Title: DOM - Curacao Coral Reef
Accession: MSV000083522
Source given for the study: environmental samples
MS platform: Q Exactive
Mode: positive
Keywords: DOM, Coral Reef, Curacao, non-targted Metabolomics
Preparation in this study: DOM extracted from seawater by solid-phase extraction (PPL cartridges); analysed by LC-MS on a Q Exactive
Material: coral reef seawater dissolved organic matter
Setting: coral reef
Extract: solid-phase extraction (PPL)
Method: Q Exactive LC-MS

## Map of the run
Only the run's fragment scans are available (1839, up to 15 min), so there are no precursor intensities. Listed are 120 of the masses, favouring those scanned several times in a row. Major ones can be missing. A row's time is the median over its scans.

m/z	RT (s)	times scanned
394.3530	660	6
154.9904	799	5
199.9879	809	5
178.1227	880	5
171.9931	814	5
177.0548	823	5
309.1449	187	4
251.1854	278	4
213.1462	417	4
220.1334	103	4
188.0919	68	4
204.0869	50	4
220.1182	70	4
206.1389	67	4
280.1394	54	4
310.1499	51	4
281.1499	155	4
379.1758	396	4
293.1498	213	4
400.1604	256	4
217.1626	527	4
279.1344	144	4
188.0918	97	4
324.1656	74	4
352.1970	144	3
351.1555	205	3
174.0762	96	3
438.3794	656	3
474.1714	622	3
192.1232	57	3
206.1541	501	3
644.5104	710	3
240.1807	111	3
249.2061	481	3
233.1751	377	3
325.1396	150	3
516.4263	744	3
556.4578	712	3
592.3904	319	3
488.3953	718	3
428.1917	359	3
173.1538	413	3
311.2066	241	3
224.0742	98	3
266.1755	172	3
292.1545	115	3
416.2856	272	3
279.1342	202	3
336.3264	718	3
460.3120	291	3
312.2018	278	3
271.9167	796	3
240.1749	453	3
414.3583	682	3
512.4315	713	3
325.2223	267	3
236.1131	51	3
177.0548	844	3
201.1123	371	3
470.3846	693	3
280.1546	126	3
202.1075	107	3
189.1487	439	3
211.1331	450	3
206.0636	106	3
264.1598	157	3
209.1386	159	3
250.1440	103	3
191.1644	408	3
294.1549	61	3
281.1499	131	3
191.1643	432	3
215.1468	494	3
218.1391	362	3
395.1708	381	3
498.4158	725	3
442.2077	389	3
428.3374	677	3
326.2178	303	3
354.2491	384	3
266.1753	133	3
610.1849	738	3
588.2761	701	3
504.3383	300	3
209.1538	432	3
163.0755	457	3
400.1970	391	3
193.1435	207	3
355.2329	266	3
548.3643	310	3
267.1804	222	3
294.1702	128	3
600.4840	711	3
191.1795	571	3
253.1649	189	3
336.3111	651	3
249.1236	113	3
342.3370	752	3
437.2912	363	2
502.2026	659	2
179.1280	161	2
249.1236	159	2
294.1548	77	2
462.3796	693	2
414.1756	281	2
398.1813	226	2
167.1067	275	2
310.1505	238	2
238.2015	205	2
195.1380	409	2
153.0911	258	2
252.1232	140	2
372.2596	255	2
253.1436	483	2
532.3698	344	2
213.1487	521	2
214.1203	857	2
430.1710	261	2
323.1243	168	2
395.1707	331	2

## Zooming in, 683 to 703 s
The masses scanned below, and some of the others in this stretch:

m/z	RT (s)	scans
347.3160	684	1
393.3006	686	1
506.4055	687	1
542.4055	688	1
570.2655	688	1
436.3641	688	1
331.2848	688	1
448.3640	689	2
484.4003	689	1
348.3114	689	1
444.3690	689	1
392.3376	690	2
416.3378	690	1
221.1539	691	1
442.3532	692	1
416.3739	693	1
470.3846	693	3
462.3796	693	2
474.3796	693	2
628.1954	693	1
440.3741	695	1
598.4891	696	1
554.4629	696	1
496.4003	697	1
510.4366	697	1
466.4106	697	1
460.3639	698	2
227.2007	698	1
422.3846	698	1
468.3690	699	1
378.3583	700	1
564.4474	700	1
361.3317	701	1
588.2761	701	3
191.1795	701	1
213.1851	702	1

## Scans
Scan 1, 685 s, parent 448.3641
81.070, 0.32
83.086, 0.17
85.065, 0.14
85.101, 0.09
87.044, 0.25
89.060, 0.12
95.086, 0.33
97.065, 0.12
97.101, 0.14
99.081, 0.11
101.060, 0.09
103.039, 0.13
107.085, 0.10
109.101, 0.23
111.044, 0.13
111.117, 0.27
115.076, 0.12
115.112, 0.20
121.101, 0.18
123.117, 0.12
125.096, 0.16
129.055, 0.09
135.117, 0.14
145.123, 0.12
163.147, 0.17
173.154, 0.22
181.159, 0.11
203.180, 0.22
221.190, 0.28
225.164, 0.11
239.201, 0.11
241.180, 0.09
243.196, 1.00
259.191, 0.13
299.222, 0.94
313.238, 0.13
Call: C24H50NO6+; most likely C24H46O6 as [M+NH4]+. No structure assigned. A better scan would help confirm this.
Annotated peaks: 81.070 C6H9+; 83.086 C6H11+; 85.065 C5H9O+; 85.101 C6H13+; 87.044 C4H7O2+; 95.086 C7H11+; 97.065 C6H9O+; 97.101 C7H13+; 99.081 C6H11O+; 101.060 C5H9O2+; 103.039 C4H7O3+; 107.085 C8H11+; 109.101 C8H13+; 111.044 C6H7O2+; 111.117 C8H15+; 115.076 C6H11O2+; 115.112 C7H15O+; 121.101 C9H13+; 123.117 C9H15+; 125.096 C8H13O+; 129.055 C6H9O3+; 135.117 C10H15+; 145.123 C8H17O2+; 163.147 C12H19+; 173.154 C10H21O2+; 181.159 C12H21O+; 203.180 C15H23+; 221.190 C15H25O+; 225.164 C17H21+; 239.201 C15H27O2+; 241.180 C14H25O3+; 243.196 C14H27O3+; 259.191 C14H27O4+

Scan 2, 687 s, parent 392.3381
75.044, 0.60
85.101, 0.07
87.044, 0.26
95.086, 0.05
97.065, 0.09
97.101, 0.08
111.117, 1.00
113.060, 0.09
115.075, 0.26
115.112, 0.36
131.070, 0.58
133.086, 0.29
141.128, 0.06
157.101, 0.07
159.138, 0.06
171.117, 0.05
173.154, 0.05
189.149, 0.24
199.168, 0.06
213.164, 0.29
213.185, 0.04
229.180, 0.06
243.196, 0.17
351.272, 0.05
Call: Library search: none. Candidate ion formulas, none certain: C21H46NO5+, score 0.61. Assuming C21H46NO5+: assigned product ions: 213.185 C13H25O2+, 213.164 C16H21+, 199.168 C12H23O2+, 189.149 C10H21O3+, 173.154 C10H21O2+, 171.117 C13H15+, 159.138 C9H19O2+, 157.101 C12H13+, 141.128 C9H17O+, 131.070 C6H11O3+, 115.112 C7H15O+, 115.075 C6H11O2+, 113.060 C6H9O2+, 111.117 C8H15+, 97.101 C7H13+, 97.065 C6H9O+, 95.086 C7H11+, 87.044 C4H7O2+, 85.101 C6H13+, 75.044 C3H7O2+.

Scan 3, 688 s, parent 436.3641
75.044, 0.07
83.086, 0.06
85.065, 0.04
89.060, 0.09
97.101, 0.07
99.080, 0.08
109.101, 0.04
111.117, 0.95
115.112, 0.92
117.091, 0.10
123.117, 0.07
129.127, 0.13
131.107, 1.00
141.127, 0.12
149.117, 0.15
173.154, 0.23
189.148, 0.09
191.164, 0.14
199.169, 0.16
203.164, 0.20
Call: C23H50NO6+; most likely C23H46O6 as [M+NH4]+. No structure assigned. A better scan would help confirm this.
Annotated peaks: 75.044 C3H7O2+; 83.086 C6H11+; 85.065 C5H9O+; 97.101 C7H13+; 99.080 C6H11O+; 109.101 C8H13+; 111.117 C8H15+; 115.112 C7H15O+; 117.091 C6H13O2+; 123.117 C9H15+; 129.127 C8H17O+; 131.107 C7H15O2+; 141.127 C9H17O+; 149.117 C7H17O3+; 173.154 C10H21O2+; 189.148 C10H21O3+; 191.164 C10H23O3+; 199.169 C12H23O2+; 203.164 C11H23O3+

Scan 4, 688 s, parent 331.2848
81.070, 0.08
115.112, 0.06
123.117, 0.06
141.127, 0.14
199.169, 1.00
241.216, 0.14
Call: C19H39O4+; most likely C19H38O4 as [M+H]+. No structure assigned.
Annotated peaks: 81.070 C6H9+; 115.112 C7H15O+; 123.117 C9H15+; 141.127 C9H17O+; 199.169 C12H23O2+; 241.216 C15H29O2+ (loss of C4H10O2)

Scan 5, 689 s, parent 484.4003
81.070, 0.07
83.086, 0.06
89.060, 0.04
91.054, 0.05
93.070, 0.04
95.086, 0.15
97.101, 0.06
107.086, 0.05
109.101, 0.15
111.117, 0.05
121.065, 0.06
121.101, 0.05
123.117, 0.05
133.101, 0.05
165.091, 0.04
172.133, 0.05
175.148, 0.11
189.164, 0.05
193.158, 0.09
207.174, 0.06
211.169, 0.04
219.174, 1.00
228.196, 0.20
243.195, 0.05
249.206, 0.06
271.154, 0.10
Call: Best ion formula, uncertain: C28H54NO5+.
Annotated peaks: 81.070 C6H9+; 83.086 C6H11+; 91.054 C7H7+; 93.070 C7H9+; 95.086 C7H11+; 97.101 C7H13+; 107.086 C8H11+; 109.101 C8H13+; 111.117 C8H15+; 121.065 C8H9O+; 121.101 C9H13+; 123.117 C9H15+; 133.101 C10H13+; 165.091 C10H13O2+; 172.133 C9H18NO2+; 175.148 C13H19+; 189.164 C14H21+; 193.158 C13H21O+; 207.174 C14H23O+; 211.169 C13H23O2+; 219.174 C15H23O+; 228.196 C13H26NO2+; 243.195 C14H27O3+; 249.206 C13H29O4+; 271.154 C14H23O5+

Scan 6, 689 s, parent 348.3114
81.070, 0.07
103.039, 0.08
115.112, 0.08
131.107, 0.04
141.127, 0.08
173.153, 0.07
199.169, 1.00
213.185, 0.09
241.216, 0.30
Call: Elutes with scan 4, and the two masses fit one molecule, C19H38O4, as [M+H]+ there and [M+NH4]+ here. The ion is then C19H42NO4+.

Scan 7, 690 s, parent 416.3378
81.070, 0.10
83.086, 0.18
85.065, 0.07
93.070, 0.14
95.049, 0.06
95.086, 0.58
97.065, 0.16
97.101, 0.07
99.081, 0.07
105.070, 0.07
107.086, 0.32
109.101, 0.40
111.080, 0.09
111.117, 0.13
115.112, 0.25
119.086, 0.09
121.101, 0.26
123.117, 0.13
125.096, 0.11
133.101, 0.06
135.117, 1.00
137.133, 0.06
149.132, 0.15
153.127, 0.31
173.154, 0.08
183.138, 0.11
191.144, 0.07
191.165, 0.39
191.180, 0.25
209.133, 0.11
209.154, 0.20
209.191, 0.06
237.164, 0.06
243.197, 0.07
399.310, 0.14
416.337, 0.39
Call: Best ion formula, uncertain: C23H46NO5+.
Annotated peaks: 81.070 C6H9+; 83.086 C6H11+; 85.065 C5H9O+; 93.070 C7H9+; 95.049 C6H7O+; 95.086 C7H11+; 97.065 C6H9O+; 97.101 C7H13+; 99.081 C6H11O+; 105.070 C8H9+; 107.086 C8H11+; 109.101 C8H13+; 111.080 C7H11O+; 111.117 C8H15+; 115.112 C7H15O+; 119.086 C9H11+; 121.101 C9H13+; 123.117 C9H15+; 125.096 C8H13O+; 133.101 C10H13+; 135.117 C10H15+; 137.133 C10H17+; 149.132 C11H17+; 153.127 C10H17O+; 173.154 C10H21O2+; 183.138 C11H19O2+; 191.165 C10H23O3+; 191.180 C14H23+; 209.133 C16H17+; 209.154 C13H21O2+; 399.310 C23H43O5+ (loss of NH3); 416.337 C23H46NO5+ precursor

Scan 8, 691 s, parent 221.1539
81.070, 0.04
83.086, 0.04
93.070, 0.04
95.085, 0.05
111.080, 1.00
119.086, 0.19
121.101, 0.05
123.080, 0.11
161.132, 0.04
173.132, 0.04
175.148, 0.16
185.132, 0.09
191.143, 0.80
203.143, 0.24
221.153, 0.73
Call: Composition C14H21O2+; not identified further.
Annotated peaks: 81.070 C6H9+; 83.086 C6H11+; 93.070 C7H9+; 95.085 C7H11+; 111.080 C7H11O+; 119.086 C9H11+; 121.101 C9H13+; 123.080 C8H11O+ (loss of C6H10O); 161.132 C12H17+ (loss of C2H4O2); 173.132 C13H17+ (loss of CH4O2); 175.148 C13H19+ (loss of CH2O2); 185.132 C14H17+ (loss of 2 H2O); 191.143 C13H19O+ (loss of CH2O); 203.143 C14H19O+ (loss of H2O); 221.153 C14H21O2+ precursor

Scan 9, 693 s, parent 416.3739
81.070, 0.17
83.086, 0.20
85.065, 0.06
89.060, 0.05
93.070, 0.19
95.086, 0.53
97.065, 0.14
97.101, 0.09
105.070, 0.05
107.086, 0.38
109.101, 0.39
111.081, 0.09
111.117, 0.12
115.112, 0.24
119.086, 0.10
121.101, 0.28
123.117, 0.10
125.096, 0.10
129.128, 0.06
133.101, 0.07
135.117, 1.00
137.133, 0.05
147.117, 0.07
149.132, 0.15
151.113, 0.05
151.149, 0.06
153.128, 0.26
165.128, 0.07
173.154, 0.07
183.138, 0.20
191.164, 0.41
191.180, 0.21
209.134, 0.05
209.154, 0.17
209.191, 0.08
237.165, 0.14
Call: C24H50NO4+; most likely C24H46O4 as [M+NH4]+. No structure assigned.
Annotated peaks: 81.070 C6H9+; 83.086 C6H11+; 85.065 C5H9O+; 93.070 C7H9+; 95.086 C7H11+; 97.065 C6H9O+; 97.101 C7H13+; 105.070 C8H9+; 107.086 C8H11+; 109.101 C8H13+; 111.081 C7H11O+; 111.117 C8H15+; 115.112 C7H15O+; 119.086 C9H11+; 121.101 C9H13+; 123.117 C9H15+; 125.096 C8H13O+; 129.128 C8H17O+; 133.101 C10H13+; 135.117 C10H15+; 137.133 C10H17+; 147.117 C11H15+; 149.132 C11H17+; 151.113 C10H15O+; 151.149 C11H19+; 153.128 C10H17O+; 165.128 C11H17O+; 173.154 C10H21O2+; 183.138 C11H19O2+; 191.164 C10H23O3+; 191.180 C14H23+; 209.154 C13H21O2+; 209.191 C14H25O+

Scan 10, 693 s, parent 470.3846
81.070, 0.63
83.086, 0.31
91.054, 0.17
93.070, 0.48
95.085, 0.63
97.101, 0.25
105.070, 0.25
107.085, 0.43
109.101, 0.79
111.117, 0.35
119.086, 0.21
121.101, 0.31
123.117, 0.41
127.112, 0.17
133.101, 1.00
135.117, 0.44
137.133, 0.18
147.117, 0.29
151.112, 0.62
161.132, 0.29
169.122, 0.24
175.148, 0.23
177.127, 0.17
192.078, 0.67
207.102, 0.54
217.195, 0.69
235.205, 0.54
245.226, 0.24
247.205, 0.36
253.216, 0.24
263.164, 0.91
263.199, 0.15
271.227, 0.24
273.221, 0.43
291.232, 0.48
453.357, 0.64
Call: C27H52NO5+; most likely C27H48O5 as [M+NH4]+. No structure assigned.
Annotated peaks: 81.070 C6H9+; 83.086 C6H11+; 91.054 C7H7+; 93.070 C7H9+; 95.085 C7H11+; 97.101 C7H13+; 105.070 C8H9+; 107.085 C8H11+; 109.101 C8H13+; 111.117 C8H15+; 119.086 C9H11+; 121.101 C9H13+; 123.117 C9H15+; 127.112 C8H15O+; 133.101 C10H13+; 135.117 C10H15+; 137.133 C10H17+; 147.117 C11H15+; 151.112 C10H15O+; 161.132 C12H17+; 169.122 C10H17O2+; 175.148 C13H19+; 177.127 C12H17O+; 192.078 C11H12O3+•; 207.102 C12H15O3+; 217.195 C16H25+; 235.205 C16H27O+; 245.226 C18H29+; 247.205 C17H27O+; 253.216 C16H29O2+; 271.227 C16H31O3+; 453.357 C27H49O5+ (loss of NH3)

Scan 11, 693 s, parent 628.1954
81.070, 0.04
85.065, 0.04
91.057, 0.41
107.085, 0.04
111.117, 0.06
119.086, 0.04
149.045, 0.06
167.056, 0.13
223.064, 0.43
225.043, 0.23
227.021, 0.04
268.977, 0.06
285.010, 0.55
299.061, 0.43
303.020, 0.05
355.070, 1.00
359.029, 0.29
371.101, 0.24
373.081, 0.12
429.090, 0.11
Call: Reads as siloxane background ion.

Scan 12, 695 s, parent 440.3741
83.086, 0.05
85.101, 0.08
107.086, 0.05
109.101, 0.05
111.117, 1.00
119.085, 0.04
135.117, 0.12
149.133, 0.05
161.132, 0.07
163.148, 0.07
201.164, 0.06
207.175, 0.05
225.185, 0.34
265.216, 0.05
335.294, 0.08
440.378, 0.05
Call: Best ion formula, uncertain: C26H50NO4+.
Annotated peaks: 83.086 C6H11+; 85.101 C6H13+; 107.086 C8H11+; 109.101 C8H13+; 111.117 C8H15+; 119.085 C9H11+; 135.117 C10H15+; 149.133 C11H17+; 161.132 C12H17+; 163.148 C12H19+; 201.164 C15H21+; 207.175 C14H23O+; 225.185 C14H25O2+; 265.216 C17H29O2+; 335.294 C22H39O2+; 440.378 C26H50NO4+ precursor

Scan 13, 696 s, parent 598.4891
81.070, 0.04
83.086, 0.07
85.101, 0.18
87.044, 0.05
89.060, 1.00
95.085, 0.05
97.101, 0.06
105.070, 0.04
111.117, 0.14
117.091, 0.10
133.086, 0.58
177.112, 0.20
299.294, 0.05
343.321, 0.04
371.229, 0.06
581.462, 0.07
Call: [M+NH4]+ of C31H64O9; a weak lead is CCCCCCCCCCCCCCCOCCOCCOCCOCCOCCOCCOCCOCCO or something close to it.
Annotated peaks: 81.070 C6H9+; 83.086 C6H11+; 85.101 C6H13+; 87.044 C4H7O2+; 95.085 C7H11+; 97.101 C7H13+; 105.070 C8H9+; 111.117 C8H15+; 117.091 C6H13O2+; 299.294 C19H39O2+; 581.462 C31H65O9+ (loss of NH3)

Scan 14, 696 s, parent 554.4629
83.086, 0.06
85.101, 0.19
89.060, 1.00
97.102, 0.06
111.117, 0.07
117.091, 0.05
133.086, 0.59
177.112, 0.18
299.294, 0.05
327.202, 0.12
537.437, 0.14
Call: Level 3: related to the [M+NH4]+ ion of Polidocanol, CCCCCCCCCCCCOCCOCCOCCOCCOCCOCCOCCOCCOCCO, with -CH2O2 (-46.0055 Da). (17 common, 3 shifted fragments) Ion C29H64NO8+, neutral C29H60O8. Treat the relationship as a lead only.
Annotated peaks: 83.086 C6H11+; 85.101 C6H13+; 97.102 C7H13+; 111.117 C8H15+; 117.091 C6H13O2+; 327.202 C14H31O8+; 537.437 C29H61O8+ (loss of NH3)

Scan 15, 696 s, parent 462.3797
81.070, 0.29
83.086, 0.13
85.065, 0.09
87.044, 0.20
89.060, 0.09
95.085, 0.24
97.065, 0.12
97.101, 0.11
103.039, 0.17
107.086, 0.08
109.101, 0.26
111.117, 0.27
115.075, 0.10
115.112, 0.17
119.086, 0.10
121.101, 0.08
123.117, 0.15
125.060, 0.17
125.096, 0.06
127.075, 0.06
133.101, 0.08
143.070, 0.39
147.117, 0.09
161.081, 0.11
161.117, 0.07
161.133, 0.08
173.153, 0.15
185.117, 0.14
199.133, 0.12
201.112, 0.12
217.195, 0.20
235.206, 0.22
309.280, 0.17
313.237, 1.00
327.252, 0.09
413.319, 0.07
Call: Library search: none. Candidate ion formulas, none certain: C25H52NO6+, score 0.60. If right, neutral C25H48O6, [M+NH4]+. Assuming C25H52NO6+: fragments: 235.206 C16H27O+, 217.195 C16H25+, 201.112 C10H17O4+, 199.133 C11H19O3+, 185.117 C10H17O3+, 173.153 C10H21O2+, 161.133 C12H17+, 161.117 C8H17O3+, 161.081 C7H13O4+, 147.117 C11H15+, 143.070 C7H11O3+, 133.101 C10H13+, 127.075 C7H11O2+, 125.096 C8H13O+, 125.060 C7H9O2+, 123.117 C9H15+, 121.101 C9H13+, 119.086 C9H11+, 115.112 C7H15O+, 115.075 C6H11O2+, 111.117 C8H15+, 109.101 C8H13+, 107.086 C8H11+, 103.039 C4H7O3+, 97.101 C7H13+, 97.065 C6H9O+, 95.085 C7H11+, 87.044 C4H7O2+, 85.065 C5H9O+, 83.086 C6H11+, 81.070 C6H9+.

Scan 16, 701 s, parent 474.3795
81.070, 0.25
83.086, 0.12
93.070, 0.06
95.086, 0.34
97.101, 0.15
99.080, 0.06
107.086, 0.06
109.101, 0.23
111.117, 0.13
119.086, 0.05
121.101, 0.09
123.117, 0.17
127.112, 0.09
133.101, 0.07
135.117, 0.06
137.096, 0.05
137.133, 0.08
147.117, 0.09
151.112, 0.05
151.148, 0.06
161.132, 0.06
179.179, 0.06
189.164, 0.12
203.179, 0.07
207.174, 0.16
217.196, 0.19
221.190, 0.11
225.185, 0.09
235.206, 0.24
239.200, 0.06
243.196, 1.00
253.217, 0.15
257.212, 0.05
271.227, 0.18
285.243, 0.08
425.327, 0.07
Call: Best ion formula, uncertain: C26H52NO6+.
Annotated peaks: 81.070 C6H9+; 83.086 C6H11+; 93.070 C7H9+; 95.086 C7H11+; 97.101 C7H13+; 99.080 C6H11O+; 107.086 C8H11+; 109.101 C8H13+; 111.117 C8H15+; 119.086 C9H11+; 121.101 C9H13+; 123.117 C9H15+; 127.112 C8H15O+; 133.101 C10H13+; 135.117 C10H15+; 137.096 C9H13O+; 137.133 C10H17+; 147.117 C11H15+; 151.112 C10H15O+; 151.148 C11H19+; 161.132 C12H17+; 179.179 C13H23+; 189.164 C14H21+; 203.179 C15H23+; 207.174 C14H23O+; 217.196 C16H25+; 221.190 C15H25O+; 225.185 C14H25O2+; 235.206 C16H27O+; 239.200 C15H27O2+; 243.196 C14H27O3+; 253.217 C16H29O2+; 257.212 C15H29O3+; 271.227 C16H31O3+; 285.243 C17H33O3+; 425.327 C25H45O5+

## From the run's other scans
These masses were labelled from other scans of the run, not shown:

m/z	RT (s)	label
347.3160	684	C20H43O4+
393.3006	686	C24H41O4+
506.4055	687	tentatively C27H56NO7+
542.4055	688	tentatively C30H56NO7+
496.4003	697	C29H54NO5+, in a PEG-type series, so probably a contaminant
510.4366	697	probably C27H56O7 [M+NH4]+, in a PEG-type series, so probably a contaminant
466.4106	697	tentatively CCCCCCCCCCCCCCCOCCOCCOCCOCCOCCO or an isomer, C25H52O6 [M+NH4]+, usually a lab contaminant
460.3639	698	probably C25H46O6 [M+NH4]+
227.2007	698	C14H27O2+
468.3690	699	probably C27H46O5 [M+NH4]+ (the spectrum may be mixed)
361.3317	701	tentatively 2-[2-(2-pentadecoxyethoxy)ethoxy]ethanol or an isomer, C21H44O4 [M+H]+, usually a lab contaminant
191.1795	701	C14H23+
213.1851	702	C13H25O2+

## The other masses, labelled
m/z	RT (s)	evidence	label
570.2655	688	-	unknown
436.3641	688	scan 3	probably C23H46O6 [M+NH4]+
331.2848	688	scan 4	probably C19H38O4 [M+H]+
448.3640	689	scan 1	probably C24H46O6 [M+NH4]+
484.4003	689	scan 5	tentatively C28H54NO5+
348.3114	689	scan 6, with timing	probably [M+NH4]+ of the molecule that gives 331.2848 (C19H38O4)
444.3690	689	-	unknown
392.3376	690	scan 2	unknown
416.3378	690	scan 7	tentatively C23H46NO5+
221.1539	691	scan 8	C14H21O2+
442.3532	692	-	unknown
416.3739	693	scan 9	probably C24H46O4 [M+NH4]+
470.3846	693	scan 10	probably C27H48O5 [M+NH4]+
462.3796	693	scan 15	unknown
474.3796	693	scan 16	tentatively C26H52NO6+
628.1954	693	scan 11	probably a siloxane background ion
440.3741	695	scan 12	tentatively C26H50NO4+
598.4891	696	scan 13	tentatively CCCCCCCCCCCCCCCOCCOCCOCCOCCOCCOCCOCCOCCO or an isomer, C31H64O9 [M+NH4]+, usually a lab contaminant
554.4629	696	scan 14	probably C29H60O8 [M+NH4]+, in a PEG-type series, so probably a contaminant
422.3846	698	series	probably an ethoxylated polymer, one of a series 44.026 Da apart in neutral mass
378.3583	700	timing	probably [M+NH4]+ of the molecule that gives 361.3317 (tentatively 2-[2-(2-pentadecoxyethoxy)ethoxy]ethanol or an isomer), usually a lab contaminant
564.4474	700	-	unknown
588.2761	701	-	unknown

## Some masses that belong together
- At 688 s, 2 masses probably come from one molecule, C19H38O4: 331.2848 [M+H]+ and 348.3114 [M+NH4]+.
- At 701 s, 2 masses probably come from one molecule, tentatively 2-[2-(2-pentadecoxyethoxy)ethoxy]ethanol or an isomer (C21H44O4), usually a lab contaminant: 361.3317 [M+H]+ and 378.3583 [M+NH4]+.